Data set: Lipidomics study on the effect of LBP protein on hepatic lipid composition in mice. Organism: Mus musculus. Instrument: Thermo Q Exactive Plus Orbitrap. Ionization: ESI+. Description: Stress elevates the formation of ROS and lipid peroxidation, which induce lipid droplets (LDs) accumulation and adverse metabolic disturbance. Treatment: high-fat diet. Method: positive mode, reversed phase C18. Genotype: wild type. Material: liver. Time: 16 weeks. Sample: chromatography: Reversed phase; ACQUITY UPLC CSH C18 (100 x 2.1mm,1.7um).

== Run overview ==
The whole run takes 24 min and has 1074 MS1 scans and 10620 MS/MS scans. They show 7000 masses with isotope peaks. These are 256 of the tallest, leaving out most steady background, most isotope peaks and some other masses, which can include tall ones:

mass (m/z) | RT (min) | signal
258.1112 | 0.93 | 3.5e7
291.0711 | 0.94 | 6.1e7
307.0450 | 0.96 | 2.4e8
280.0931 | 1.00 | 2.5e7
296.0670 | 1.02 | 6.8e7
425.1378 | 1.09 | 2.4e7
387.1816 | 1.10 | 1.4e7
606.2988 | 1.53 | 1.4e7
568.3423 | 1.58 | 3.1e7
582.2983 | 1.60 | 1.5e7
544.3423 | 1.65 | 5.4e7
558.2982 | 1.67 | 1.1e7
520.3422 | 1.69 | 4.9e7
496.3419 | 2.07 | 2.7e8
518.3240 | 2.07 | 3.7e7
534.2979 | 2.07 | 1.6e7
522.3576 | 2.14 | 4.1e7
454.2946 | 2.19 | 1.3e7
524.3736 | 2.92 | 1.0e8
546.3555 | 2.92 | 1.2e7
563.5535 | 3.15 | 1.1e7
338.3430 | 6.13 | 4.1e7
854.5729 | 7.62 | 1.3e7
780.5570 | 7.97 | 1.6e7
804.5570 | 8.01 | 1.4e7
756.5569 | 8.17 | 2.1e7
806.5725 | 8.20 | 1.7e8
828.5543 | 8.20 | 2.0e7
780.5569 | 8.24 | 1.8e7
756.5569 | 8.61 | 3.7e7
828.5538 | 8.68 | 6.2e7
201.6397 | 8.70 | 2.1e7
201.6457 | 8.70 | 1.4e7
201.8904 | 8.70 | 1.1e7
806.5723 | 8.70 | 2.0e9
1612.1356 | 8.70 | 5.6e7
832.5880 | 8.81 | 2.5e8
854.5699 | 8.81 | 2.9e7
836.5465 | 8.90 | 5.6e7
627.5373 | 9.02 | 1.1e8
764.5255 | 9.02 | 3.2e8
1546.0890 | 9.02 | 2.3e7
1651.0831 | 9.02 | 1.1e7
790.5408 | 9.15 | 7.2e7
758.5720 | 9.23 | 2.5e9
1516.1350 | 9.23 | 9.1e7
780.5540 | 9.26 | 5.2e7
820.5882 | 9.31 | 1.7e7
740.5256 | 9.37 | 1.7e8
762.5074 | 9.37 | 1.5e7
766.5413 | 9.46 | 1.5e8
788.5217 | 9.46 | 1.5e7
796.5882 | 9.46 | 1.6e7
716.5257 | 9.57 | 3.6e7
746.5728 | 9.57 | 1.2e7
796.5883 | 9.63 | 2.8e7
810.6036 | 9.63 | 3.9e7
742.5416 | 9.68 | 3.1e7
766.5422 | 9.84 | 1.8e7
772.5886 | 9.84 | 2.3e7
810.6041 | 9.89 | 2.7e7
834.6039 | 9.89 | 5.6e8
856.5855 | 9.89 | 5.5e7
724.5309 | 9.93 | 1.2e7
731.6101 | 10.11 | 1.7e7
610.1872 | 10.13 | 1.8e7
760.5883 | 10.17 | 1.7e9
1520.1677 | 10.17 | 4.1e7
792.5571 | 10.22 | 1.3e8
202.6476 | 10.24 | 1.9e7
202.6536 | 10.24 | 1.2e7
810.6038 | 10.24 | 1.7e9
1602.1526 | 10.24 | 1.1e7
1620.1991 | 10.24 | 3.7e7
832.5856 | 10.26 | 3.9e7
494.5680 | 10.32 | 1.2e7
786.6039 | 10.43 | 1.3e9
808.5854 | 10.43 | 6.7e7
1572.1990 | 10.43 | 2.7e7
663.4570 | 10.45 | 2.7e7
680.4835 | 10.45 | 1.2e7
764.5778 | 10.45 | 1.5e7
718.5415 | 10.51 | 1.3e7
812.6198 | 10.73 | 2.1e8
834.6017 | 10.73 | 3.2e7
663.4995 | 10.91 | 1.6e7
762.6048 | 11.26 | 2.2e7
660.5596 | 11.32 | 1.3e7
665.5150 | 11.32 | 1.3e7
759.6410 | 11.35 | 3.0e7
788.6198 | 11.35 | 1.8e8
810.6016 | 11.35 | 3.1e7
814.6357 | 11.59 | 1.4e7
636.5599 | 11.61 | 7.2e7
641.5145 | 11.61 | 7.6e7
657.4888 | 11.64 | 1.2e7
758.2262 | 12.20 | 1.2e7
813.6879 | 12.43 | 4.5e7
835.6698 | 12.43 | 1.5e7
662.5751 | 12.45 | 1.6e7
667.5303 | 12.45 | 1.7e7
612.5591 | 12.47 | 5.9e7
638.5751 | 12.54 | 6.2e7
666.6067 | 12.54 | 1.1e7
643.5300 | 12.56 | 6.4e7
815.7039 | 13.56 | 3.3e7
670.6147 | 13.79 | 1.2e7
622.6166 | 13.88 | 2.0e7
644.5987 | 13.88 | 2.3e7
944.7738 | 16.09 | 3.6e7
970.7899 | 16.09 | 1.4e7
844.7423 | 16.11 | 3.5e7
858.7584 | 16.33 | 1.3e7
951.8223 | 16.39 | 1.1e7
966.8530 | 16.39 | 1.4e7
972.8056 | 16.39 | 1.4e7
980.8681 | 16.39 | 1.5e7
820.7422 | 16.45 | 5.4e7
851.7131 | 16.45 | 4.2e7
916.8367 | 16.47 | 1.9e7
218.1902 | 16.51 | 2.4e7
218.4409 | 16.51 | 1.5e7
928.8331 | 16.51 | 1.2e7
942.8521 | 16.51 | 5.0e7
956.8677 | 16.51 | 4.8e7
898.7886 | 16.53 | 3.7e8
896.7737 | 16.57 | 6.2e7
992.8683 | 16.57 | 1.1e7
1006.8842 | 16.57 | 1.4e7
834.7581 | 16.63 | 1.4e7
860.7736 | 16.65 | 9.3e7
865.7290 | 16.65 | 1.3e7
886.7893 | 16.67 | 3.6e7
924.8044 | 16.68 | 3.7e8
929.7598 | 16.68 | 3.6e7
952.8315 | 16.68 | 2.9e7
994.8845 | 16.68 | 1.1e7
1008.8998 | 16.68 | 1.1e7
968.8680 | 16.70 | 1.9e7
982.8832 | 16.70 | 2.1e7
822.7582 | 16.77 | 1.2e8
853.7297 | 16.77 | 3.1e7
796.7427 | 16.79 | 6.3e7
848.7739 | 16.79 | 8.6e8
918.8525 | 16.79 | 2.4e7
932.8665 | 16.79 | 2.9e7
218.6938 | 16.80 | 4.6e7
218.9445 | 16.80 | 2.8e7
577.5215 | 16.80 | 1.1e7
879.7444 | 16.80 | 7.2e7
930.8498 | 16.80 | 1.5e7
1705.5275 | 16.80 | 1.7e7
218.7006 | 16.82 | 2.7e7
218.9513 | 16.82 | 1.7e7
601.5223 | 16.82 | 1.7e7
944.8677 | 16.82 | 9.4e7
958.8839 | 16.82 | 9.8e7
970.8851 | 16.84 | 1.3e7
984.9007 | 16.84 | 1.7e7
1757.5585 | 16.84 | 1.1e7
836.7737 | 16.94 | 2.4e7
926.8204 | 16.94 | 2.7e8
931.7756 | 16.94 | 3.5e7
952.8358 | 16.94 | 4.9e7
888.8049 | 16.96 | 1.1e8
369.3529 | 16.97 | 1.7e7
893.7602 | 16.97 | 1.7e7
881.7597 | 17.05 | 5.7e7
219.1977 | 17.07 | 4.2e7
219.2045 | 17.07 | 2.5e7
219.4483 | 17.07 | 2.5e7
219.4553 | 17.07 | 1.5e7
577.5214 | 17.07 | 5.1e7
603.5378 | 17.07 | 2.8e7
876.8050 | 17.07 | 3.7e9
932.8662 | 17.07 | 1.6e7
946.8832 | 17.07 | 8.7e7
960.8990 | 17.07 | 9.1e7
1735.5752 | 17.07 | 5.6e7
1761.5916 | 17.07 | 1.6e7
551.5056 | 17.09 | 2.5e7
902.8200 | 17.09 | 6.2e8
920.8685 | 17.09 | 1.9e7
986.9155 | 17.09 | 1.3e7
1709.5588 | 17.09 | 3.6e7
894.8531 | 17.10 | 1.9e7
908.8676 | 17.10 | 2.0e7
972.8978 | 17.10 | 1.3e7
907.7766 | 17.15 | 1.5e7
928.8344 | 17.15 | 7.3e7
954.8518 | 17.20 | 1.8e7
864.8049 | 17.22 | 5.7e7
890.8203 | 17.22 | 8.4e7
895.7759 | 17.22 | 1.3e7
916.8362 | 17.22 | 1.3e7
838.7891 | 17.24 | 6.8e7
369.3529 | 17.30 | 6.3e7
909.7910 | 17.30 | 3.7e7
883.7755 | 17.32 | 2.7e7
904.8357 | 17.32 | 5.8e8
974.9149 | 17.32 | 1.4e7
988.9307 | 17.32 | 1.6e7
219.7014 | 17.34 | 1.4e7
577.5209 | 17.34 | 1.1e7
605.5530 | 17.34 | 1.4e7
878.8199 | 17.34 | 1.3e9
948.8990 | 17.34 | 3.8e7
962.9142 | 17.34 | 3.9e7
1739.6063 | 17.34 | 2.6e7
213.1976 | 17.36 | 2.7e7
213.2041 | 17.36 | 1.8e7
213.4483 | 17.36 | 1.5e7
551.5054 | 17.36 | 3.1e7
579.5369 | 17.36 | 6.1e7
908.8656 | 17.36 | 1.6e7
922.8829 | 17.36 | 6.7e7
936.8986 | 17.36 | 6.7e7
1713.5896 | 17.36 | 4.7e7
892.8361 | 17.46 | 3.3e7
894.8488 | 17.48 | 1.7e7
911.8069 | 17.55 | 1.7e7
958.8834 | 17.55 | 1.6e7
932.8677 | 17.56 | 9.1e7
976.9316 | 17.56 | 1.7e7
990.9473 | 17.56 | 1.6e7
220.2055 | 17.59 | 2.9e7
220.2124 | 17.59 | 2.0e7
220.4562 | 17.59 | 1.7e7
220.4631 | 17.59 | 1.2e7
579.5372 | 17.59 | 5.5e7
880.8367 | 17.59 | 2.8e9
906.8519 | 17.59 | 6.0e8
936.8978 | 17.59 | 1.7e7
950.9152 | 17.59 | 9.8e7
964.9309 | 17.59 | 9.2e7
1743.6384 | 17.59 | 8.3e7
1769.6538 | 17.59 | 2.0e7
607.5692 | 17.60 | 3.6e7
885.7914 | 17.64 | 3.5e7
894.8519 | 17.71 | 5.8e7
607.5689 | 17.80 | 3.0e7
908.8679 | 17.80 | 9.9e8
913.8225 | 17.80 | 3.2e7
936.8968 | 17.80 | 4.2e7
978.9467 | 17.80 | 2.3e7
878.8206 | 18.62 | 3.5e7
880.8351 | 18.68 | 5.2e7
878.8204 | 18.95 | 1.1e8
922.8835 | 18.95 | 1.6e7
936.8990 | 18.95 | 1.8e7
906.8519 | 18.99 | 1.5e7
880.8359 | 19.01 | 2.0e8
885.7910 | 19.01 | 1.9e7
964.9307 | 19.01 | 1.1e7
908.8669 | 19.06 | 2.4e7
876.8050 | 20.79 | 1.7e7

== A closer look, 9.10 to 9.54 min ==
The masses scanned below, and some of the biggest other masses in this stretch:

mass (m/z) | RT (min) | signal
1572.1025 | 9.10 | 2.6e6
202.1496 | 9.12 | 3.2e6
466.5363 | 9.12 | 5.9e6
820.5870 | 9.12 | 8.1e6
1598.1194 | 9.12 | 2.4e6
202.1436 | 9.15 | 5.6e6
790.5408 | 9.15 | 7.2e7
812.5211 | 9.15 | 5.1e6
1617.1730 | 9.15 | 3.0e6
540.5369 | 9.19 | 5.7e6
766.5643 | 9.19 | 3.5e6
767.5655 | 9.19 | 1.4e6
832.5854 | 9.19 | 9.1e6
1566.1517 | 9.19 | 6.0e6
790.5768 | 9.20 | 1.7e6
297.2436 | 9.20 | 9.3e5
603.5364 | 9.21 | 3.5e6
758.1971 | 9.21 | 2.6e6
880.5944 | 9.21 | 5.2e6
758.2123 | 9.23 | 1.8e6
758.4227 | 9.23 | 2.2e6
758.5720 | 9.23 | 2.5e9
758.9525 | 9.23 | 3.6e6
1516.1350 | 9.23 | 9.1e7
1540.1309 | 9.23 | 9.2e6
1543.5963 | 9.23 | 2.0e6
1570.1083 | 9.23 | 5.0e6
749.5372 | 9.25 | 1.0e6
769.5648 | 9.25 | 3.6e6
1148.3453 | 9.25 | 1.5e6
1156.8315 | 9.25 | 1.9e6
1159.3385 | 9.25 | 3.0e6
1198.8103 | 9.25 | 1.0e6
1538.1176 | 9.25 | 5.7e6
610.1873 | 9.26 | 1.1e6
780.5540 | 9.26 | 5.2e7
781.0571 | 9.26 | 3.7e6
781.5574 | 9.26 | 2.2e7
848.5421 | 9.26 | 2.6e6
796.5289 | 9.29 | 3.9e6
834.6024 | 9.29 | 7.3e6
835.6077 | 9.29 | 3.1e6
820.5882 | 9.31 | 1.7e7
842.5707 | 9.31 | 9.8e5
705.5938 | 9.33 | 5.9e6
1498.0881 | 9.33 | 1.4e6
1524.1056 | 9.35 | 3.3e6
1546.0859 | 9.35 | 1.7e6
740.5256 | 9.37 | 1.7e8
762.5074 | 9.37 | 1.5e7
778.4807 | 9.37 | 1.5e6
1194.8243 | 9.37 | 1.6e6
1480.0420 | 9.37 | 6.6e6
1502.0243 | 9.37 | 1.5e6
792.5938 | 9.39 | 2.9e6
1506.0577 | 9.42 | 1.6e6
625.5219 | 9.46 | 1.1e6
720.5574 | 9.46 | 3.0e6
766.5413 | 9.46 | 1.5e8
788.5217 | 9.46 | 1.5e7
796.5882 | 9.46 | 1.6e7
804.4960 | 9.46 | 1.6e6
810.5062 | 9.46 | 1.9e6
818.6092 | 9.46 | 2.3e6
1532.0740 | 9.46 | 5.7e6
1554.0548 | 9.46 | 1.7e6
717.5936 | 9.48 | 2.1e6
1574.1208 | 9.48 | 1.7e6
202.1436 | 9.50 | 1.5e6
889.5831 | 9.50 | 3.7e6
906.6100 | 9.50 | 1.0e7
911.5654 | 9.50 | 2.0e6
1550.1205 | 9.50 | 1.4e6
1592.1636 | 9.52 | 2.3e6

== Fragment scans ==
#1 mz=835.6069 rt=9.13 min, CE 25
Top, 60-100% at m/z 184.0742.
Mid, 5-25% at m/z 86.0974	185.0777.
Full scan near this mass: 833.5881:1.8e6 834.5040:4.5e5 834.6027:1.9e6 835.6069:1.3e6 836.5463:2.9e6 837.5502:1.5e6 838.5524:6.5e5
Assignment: Likely the lipid PC 40:6 (C48H84NO8P, [M+H]+). What was isolated is the M+1 isotope of that ion. Confidence 0.90.

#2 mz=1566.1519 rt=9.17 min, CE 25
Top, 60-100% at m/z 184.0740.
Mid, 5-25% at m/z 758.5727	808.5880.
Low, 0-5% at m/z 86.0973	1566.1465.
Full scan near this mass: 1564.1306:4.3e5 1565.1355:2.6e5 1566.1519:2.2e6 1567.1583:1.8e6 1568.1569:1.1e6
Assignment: Best ion formula, uncertain: C86H164N2NaO16P2+.
Fragment ions:
- 1566.1465: precursor
- 86.0973: C5H12N+

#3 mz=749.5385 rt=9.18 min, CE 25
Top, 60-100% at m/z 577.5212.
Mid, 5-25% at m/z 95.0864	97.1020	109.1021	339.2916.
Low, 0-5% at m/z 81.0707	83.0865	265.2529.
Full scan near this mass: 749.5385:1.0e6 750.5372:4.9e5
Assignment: Composition C40H78O10P+; not identified further.

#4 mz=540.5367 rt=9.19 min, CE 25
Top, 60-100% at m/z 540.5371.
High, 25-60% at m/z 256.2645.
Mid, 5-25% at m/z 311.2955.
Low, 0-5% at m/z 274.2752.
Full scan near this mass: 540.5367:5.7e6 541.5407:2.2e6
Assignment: Composition C34H70NO3+; not identified further.

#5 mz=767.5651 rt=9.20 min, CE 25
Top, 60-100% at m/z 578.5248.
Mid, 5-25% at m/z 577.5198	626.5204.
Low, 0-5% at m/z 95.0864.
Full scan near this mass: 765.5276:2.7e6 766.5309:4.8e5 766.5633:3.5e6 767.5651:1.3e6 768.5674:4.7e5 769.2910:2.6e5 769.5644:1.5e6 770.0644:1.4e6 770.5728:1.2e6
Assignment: Best ion formula, uncertain: C40H81NO10P+.

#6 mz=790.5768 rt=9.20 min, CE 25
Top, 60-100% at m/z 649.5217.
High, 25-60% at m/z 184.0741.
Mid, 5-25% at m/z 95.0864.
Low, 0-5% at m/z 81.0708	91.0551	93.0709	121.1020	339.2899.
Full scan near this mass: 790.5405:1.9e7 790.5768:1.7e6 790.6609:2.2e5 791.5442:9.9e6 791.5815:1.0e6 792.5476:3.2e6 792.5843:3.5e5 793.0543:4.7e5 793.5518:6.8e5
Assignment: Likely the lipid PC O-36:4 (C44H82NO7P, [M+Na]+). Another ion of the same compound would help confirm this. Confidence 0.85. The spectrum may be mixed.
Fragment ions:
- 339.2899: C19H40NaO3+
- 121.1020: C9H13+
- 95.0864: C7H11+
- 93.0709: C7H9+
- 91.0551: C7H7+
- 81.0708: C6H9+

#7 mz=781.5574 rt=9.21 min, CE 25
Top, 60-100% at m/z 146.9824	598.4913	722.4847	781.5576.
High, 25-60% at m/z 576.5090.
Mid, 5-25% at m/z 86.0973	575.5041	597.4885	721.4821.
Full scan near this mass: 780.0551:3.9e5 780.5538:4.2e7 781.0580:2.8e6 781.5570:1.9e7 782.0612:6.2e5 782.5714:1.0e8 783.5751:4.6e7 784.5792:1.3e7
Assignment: Likely the lipid PC 36:5 (C44H78NO8P, [M+H]+). What was isolated is the M+1 isotope of that ion. Confidence 0.89.

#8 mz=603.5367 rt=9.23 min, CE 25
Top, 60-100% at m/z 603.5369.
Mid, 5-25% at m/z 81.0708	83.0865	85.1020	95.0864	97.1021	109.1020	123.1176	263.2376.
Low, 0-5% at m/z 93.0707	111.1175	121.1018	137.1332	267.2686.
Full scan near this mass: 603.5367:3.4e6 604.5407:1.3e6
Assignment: Ion C39H71O4+, likely [M+H-H2O]+ of C39H72O5; structure open. Confidence 0.88. Class: Glycerolipids.
Fragment ions:
- 603.5369: precursor
- 137.1332: C10H17+
- 123.1176: C9H15+
- 121.1018: C9H13+
- 111.1175: C8H15+
- 109.1020: C8H13+
- 97.1021: C7H13+
- 95.0864: C7H11+
- 93.0707: C7H9+
- 85.1020: C6H13+
- 83.0865: C6H11+
- 81.0708: C6H9+

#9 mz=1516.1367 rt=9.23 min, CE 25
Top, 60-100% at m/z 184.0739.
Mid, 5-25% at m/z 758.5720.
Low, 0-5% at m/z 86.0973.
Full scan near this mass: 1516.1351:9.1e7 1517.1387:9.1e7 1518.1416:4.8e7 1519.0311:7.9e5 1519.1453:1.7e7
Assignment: Lipid PC 34:2 (C42H80NO8P, [2M+H]+); chains and positions are not fixed. Another ion of the same compound would help confirm this. Confidence 0.92.
Fragment ions:
- 184.0739: C5H15NO4P+
- 86.0973: C5H12N+

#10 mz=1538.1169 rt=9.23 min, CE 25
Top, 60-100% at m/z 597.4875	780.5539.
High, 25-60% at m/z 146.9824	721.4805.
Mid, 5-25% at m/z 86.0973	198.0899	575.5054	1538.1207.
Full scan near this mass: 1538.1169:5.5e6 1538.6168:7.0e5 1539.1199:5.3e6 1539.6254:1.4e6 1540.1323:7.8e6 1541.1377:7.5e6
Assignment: Appears at about the same time as scan 9, and the two masses fit one molecule, C42H80NO8P, as [2M+H]+ there and [2M+Na]+ here. The ion is then C84H160N2NaO16P2+.

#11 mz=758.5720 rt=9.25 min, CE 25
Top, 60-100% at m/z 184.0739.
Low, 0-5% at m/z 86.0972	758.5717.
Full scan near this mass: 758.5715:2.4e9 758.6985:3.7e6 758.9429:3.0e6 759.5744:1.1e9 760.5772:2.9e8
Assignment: Appears at about the same time as scan 9, and together they fit one molecule, C42H80NO8P, as [2M+H]+ there and [M+H]+ here. Lipid PC 34:2 (C42H80NO8P, [M+H]+); chains and positions are not fixed. Confidence 0.99.
Fragment ions:
- 758.5717: precursor
- 184.0739: C5H15NO4P+
- 86.0972: C5H12N+

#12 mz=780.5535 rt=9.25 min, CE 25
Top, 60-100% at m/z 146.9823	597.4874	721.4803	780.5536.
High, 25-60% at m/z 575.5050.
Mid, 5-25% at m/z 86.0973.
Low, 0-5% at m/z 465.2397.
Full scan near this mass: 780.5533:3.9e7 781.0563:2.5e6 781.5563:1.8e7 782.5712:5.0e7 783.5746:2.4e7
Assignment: Composition C42H80NNaO8P+; not identified further.

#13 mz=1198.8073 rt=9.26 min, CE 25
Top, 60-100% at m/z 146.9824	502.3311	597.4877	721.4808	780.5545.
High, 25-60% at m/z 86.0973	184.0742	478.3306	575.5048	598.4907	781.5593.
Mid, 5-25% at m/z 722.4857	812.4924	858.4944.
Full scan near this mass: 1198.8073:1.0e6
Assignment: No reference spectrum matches. Formula: undetermined. Small ions: 86.0973 C5H12N+.

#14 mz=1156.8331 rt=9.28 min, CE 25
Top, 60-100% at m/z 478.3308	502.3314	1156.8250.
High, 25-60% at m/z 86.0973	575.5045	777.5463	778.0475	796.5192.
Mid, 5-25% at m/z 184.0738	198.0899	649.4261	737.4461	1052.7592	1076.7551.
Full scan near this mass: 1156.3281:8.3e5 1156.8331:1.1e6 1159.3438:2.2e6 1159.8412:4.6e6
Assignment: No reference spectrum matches. Formula: undetermined. Small ions: 86.0973 C5H12N+.

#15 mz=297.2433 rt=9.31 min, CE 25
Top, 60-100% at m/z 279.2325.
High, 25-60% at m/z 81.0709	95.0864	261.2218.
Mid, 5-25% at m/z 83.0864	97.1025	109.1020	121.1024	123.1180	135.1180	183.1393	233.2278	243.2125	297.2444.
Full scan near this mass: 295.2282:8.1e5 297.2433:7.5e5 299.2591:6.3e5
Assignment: Composition C18H33O3+; not identified further. Confidence 1.00.
Fragment ions:
- 297.2444: precursor
- 243.2125: C18H27+ (loss of 3 H2O)
- 233.2278: C17H29+ (loss of CH2O2 + H2O)
- 183.1393: C11H19O2+
- 135.1180: C10H15+
- 123.1180: C9H15+
- 121.1024: C9H13+
- 109.1020: C8H13+
- 97.1025: C7H13+
- 95.0864: C7H11+
- 83.0864: C6H11+
- 81.0709: C6H9+

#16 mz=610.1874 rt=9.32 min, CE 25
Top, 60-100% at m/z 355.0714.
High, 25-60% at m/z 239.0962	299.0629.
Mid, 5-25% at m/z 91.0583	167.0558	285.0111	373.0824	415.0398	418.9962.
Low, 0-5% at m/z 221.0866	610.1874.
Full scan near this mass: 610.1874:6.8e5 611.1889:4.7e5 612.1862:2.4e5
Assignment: Reads as siloxane background ion. Confidence 0.95.

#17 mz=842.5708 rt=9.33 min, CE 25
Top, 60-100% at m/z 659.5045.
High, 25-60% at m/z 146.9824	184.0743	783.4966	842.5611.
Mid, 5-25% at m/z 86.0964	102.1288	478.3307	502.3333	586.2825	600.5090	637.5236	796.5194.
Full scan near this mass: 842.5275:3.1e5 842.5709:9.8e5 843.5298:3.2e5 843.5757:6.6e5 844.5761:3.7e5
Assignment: Best ion formula, uncertain: C47H82NNaO8P+. Confidence 0.68.
Fragment ions:
- 478.3307: C22H50NNaO6P+
- 146.9824: C2H5NaO4P+
- 102.1288: C6H16N+
- 86.0964: C5H12N+

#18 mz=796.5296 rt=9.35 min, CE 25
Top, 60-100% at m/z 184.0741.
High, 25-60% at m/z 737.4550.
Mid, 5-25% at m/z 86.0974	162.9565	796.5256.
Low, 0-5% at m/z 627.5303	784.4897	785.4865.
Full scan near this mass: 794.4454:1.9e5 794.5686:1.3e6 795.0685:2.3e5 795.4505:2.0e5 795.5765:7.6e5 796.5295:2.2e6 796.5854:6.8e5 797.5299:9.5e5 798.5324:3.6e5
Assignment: Appears at about the same time as scan 12, and the two masses fit one molecule, C42H80NO8P, as [M+Na]+ there and [M+K]+ here. That would make the ion C42H80KNO8P+.
Fragment ions:
- 796.5256: precursor
- 162.9565: C2H5KO4P+
- 86.0974: C5H12N+

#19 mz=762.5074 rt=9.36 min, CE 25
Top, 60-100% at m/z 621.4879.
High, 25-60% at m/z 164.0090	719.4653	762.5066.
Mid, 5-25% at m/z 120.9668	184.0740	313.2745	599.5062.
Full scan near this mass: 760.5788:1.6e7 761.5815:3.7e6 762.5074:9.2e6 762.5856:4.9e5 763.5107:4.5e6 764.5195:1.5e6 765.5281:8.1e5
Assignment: Composition C41H74NNaO8P+; not identified further.

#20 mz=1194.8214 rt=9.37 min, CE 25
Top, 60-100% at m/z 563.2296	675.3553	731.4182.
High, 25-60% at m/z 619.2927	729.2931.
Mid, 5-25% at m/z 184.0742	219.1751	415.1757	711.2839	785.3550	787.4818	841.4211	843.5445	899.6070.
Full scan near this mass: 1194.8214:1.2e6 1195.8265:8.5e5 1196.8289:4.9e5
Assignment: Best ion formula, uncertain: C73H112NO12+.

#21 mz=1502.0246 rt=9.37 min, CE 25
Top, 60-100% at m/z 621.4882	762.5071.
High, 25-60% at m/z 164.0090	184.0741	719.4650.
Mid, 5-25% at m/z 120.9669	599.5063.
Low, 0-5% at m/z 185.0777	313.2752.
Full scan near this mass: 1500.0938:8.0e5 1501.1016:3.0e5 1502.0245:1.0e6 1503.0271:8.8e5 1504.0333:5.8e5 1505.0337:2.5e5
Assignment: Appears at about the same time as scan 19, and the two masses fit one molecule, C41H74NO8P, as [M+Na]+ there and [2M+Na]+ here. The ion is then C82H148N2NaO16P2+.

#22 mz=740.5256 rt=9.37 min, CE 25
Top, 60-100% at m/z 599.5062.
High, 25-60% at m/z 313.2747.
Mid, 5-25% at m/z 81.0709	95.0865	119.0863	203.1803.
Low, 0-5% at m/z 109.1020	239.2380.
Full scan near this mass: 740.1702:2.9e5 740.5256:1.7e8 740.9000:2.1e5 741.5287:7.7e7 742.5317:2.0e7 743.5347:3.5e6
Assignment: Appears at about the same time as scan 19, and the two masses fit one molecule, C41H74NO8P, as [M+Na]+ there and [M+H]+ here. [M+H]+ of PE 36:4, C41H74NO8P (rule-based lipid annotation). Only the total of carbons and double bonds is known.
Fragment ions:
- 599.5062: C39H67O4+
- 239.2380: C16H31O+
- 203.1803: C15H23+
- 119.0863: C9H11+
- 109.1020: C8H13+
- 95.0865: C7H11+
- 81.0709: C6H9+

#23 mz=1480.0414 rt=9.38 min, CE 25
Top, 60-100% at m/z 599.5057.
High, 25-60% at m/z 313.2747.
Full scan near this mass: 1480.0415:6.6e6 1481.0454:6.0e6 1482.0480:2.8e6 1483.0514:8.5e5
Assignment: Elutes with scan 22, and together they fit one molecule, C41H74NO8P, as [M+H]+ there and [2M+H]+ here. So this ion is probably C82H149N2O16P2+.

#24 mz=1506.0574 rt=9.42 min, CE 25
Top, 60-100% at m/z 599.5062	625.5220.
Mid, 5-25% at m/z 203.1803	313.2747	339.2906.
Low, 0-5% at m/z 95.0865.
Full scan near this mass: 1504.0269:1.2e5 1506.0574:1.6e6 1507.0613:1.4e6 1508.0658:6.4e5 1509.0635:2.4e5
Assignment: Best ion formula, uncertain: C82H152N2NaO16P2+. Another ion of the same compound would help confirm this. Some main peaks are unassigned, so the spectrum may be mixed.

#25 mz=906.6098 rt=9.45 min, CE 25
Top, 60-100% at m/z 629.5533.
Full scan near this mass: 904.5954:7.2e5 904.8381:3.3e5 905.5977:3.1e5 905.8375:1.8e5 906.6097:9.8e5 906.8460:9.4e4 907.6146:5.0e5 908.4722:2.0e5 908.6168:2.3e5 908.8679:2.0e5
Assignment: phosphatidylinositol; PI 38:3; C47H85O13P; [M+NH4]+.
Fragment ions:
- 629.5533: C41H73O4+

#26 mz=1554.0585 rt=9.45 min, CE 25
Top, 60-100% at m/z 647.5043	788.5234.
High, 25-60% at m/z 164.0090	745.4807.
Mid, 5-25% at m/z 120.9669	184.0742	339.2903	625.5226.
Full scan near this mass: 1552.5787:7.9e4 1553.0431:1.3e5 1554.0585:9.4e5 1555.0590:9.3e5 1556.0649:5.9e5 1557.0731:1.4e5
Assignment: Best ion formula, uncertain: C86H152N2NaO16P2+. Another ion of the same compound would help confirm this. Some main peaks are unassigned, so the spectrum may be mixed.

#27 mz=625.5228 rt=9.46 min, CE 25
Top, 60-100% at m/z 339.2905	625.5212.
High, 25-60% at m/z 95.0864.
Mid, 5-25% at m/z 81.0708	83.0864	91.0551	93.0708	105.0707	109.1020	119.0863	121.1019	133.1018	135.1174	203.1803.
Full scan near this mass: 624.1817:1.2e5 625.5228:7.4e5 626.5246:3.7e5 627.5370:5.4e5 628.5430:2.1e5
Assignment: Best ion formula, uncertain: C41H69O4+. Confidence 0.75.
Fragment ions:
- 625.5212: precursor
- 203.1803: C15H23+
- 135.1174: C10H15+
- 133.1018: C10H13+
- 121.1019: C9H13+
- 119.0863: C9H11+
- 109.1020: C8H13+
- 105.0707: C8H9+
- 95.0864: C7H11+
- 93.0708: C7H9+
- 91.0551: C7H7+
- 83.0864: C6H11+
- 81.0708: C6H9+

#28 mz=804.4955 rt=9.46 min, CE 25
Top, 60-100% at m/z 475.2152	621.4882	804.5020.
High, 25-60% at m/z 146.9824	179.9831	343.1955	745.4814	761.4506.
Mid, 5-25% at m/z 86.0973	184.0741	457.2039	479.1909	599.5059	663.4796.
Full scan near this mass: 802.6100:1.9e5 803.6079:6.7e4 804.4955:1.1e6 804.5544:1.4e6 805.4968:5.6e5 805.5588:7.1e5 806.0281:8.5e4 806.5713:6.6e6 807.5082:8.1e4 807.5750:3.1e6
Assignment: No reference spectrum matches. Formula: undetermined. Small ions: 86.0973 C5H12N+. The spectrum may be mixed.

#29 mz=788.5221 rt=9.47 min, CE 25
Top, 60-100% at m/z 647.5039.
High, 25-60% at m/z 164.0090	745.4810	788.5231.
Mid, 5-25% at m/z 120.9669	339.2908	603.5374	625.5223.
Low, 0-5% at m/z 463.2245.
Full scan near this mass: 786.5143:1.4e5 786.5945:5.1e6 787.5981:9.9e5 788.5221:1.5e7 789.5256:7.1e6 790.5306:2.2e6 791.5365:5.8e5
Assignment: Best ion formula, uncertain: C43H76NNaO8P+.

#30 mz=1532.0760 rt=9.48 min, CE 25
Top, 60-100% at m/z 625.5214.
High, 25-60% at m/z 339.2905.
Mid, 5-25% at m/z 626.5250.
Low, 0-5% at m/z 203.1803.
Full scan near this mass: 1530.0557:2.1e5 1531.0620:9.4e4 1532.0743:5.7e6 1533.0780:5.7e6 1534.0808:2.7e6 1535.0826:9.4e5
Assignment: Composition C86H153N2O16P2+; not identified further. Another ion of the same compound would help confirm this. Some main peaks are unassigned, so the spectrum may be mixed.

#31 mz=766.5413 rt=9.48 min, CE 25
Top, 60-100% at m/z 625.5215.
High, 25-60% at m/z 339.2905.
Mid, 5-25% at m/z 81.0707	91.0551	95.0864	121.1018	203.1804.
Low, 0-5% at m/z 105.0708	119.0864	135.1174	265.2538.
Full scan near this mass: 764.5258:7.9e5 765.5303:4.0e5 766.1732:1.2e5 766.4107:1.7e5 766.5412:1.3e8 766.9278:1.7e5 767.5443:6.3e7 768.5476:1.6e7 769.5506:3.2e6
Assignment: Appears at about the same time as scan 29, and the two masses fit one molecule, C43H76NO8P, as [M+Na]+ there and [M+H]+ here. phosphatidylethanolamine; PE 38:5; C43H76NO8P; [M+H]+. Only the total of carbons and double bonds is known.
Fragment ions:
- 203.1804: C15H23+
- 135.1174: C10H15+
- 121.1018: C9H13+
- 119.0864: C9H11+
- 105.0708: C8H9+
- 95.0864: C7H11+
- 91.0551: C7H7+
- 81.0707: C6H9+

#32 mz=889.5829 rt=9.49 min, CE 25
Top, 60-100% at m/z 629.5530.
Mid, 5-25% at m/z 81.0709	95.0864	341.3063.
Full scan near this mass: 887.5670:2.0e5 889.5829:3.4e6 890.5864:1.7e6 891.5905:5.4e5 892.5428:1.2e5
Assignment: Elutes with scan 25, and together they fit one molecule, C47H85O13P, as [M+NH4]+ there and [M+H]+ here. The ion is then C47H86O13P+.

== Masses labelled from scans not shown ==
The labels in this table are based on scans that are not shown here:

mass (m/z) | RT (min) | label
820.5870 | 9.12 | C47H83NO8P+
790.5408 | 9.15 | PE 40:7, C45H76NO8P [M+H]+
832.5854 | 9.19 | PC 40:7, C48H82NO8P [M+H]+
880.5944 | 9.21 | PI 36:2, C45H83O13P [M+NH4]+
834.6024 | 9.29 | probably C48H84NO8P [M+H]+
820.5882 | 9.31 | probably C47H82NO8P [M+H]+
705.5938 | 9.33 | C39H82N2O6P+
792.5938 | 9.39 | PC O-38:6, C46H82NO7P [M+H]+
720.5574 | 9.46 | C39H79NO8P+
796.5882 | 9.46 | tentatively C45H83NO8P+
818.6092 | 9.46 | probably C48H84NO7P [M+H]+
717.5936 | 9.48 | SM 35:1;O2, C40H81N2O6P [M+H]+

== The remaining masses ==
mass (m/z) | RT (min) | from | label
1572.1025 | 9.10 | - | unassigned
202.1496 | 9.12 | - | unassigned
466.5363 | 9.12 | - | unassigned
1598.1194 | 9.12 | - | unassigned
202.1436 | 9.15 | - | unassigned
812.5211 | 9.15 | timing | probably [M+Na]+ of the molecule that gives 790.5408 (PE 40:7)
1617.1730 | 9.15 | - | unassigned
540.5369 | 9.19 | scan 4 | probably C34H70NO3+
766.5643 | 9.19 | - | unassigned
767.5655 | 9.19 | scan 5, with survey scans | probably an isotope peak of 766.5643
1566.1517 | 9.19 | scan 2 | tentatively C86H164N2NaO16P2+
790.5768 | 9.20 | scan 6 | likely PC O-36:4, C44H82NO7P [M+Na]+ (the spectrum may be mixed)
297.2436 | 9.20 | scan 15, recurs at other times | C18H33O3+ (perhaps background, or a peak's tail)
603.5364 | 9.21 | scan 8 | probably C39H72O5 [M+H-H2O]+
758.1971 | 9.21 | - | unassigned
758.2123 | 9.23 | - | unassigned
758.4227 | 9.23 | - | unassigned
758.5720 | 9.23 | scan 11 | PC 34:2, C42H80NO8P [M+H]+
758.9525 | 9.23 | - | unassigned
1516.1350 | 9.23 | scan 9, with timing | probably [2M+H]+ of the molecule that gives 758.5720 (PC 34:2)
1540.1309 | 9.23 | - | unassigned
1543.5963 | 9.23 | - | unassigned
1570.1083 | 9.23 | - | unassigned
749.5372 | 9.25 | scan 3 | probably C40H78O10P+
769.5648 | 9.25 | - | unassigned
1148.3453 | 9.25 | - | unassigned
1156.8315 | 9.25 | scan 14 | unassigned
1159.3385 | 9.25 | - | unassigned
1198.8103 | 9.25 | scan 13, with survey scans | probably an isotope peak of 1198.3062
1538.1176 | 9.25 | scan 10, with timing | probably [2M+Na]+ of the molecule that gives 758.5720 (PC 34:2)
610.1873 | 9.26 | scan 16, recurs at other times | probably a siloxane background ion (perhaps background, or a peak's tail)
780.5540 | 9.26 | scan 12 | probably C42H80NNaO8P+, which with 796.5289 fits [M+Na]+ of C42H80NO8P
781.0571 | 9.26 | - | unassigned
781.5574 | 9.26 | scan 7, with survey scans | probably an isotope peak of 780.5540
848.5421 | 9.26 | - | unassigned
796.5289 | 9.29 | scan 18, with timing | probably [M+K]+ of the molecule that gives 780.5540 (C42H80NO8P)
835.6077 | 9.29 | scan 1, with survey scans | probably an isotope peak of 834.6024
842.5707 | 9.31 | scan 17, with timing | probably [M+Na]+ of the molecule that gives 820.5882 (C47H82NO8P)
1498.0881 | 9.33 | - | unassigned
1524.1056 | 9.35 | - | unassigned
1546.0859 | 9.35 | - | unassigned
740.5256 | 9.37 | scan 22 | PE 36:4, C41H74NO8P [M+H]+
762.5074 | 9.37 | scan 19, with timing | probably [M+Na]+ of the molecule that gives 740.5256 (PE 36:4)
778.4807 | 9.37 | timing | probably [M+K]+ of the molecule that gives 740.5256 (PE 36:4)
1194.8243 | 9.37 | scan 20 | tentatively C73H112NO12+
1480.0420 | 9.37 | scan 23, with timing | probably [2M+H]+ of the molecule that gives 740.5256 (PE 36:4)
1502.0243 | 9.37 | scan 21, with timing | probably [2M+Na]+ of the molecule that gives 740.5256 (PE 36:4)
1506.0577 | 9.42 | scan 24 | tentatively C82H152N2NaO16P2+ (the spectrum may be mixed)
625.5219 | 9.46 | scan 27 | tentatively C41H69O4+
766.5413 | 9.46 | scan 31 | PE 38:5, C43H76NO8P [M+H]+
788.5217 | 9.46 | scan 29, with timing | probably [M+Na]+ of the molecule that gives 766.5413 (PE 38:5)
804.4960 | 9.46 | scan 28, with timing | probably [M+K]+ of the molecule that gives 766.5413 (PE 38:5)
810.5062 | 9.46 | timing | probably [M+2Na-H]+ of the molecule that gives 766.5413 (PE 38:5)
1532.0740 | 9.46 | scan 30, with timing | probably [2M+H]+ of the molecule that gives 766.5413 (PE 38:5)
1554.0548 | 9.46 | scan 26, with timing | probably [2M+Na]+ of the molecule that gives 766.5413 (PE 38:5)
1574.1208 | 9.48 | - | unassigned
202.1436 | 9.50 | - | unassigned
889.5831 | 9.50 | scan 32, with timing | probably [M+H]+ of the molecule that gives 906.6100 (PI 38:3)
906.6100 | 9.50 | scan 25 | PI 38:3, C47H85O13P [M+NH4]+
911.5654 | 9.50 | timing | probably [M+Na]+ of the molecule that gives 906.6100 (PI 38:3)
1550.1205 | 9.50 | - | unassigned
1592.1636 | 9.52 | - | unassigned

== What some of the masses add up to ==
- At 9.15 min, 2 masses probably come from one molecule, PE 40:7 (C45H76NO8P): 790.5408 [M+H]+ and 812.5211 [M+Na]+.
- At 9.23 min, 3 masses probably come from one molecule, PC 34:2 (C42H80NO8P): 758.5720 [M+H]+, 1516.1350 [2M+H]+ and 1538.1176 [2M+Na]+.
- At 9.26 min, 2 masses probably come from one molecule, C42H80NO8P: 780.5540 [M+Na]+ and 796.5289 [M+K]+.
- At 9.31 min, 2 masses probably come from one molecule, C47H82NO8P: 820.5882 [M+H]+ and 842.5707 [M+Na]+.
- At 9.37 min, 5 masses probably come from one molecule, PE 36:4 (C41H74NO8P): 740.5256 [M+H]+, 762.5074 [M+Na]+, 778.4807 [M+K]+, 1480.0420 [2M+H]+ and 1502.0243 [2M+Na]+.
- At 9.46 min, 6 masses probably come from one molecule, PE 38:5 (C43H76NO8P): 766.5413 [M+H]+, 788.5217 [M+Na]+, 804.4960 [M+K]+, 810.5062 [M+2Na-H]+, 1532.0740 [2M+H]+ and 1554.0548 [2M+Na]+.
- At 9.50 min, 3 masses probably come from one molecule, PI 38:3 (C47H85O13P): 906.6100 [M+NH4]+, 889.5831 [M+H]+ and 911.5654 [M+Na]+.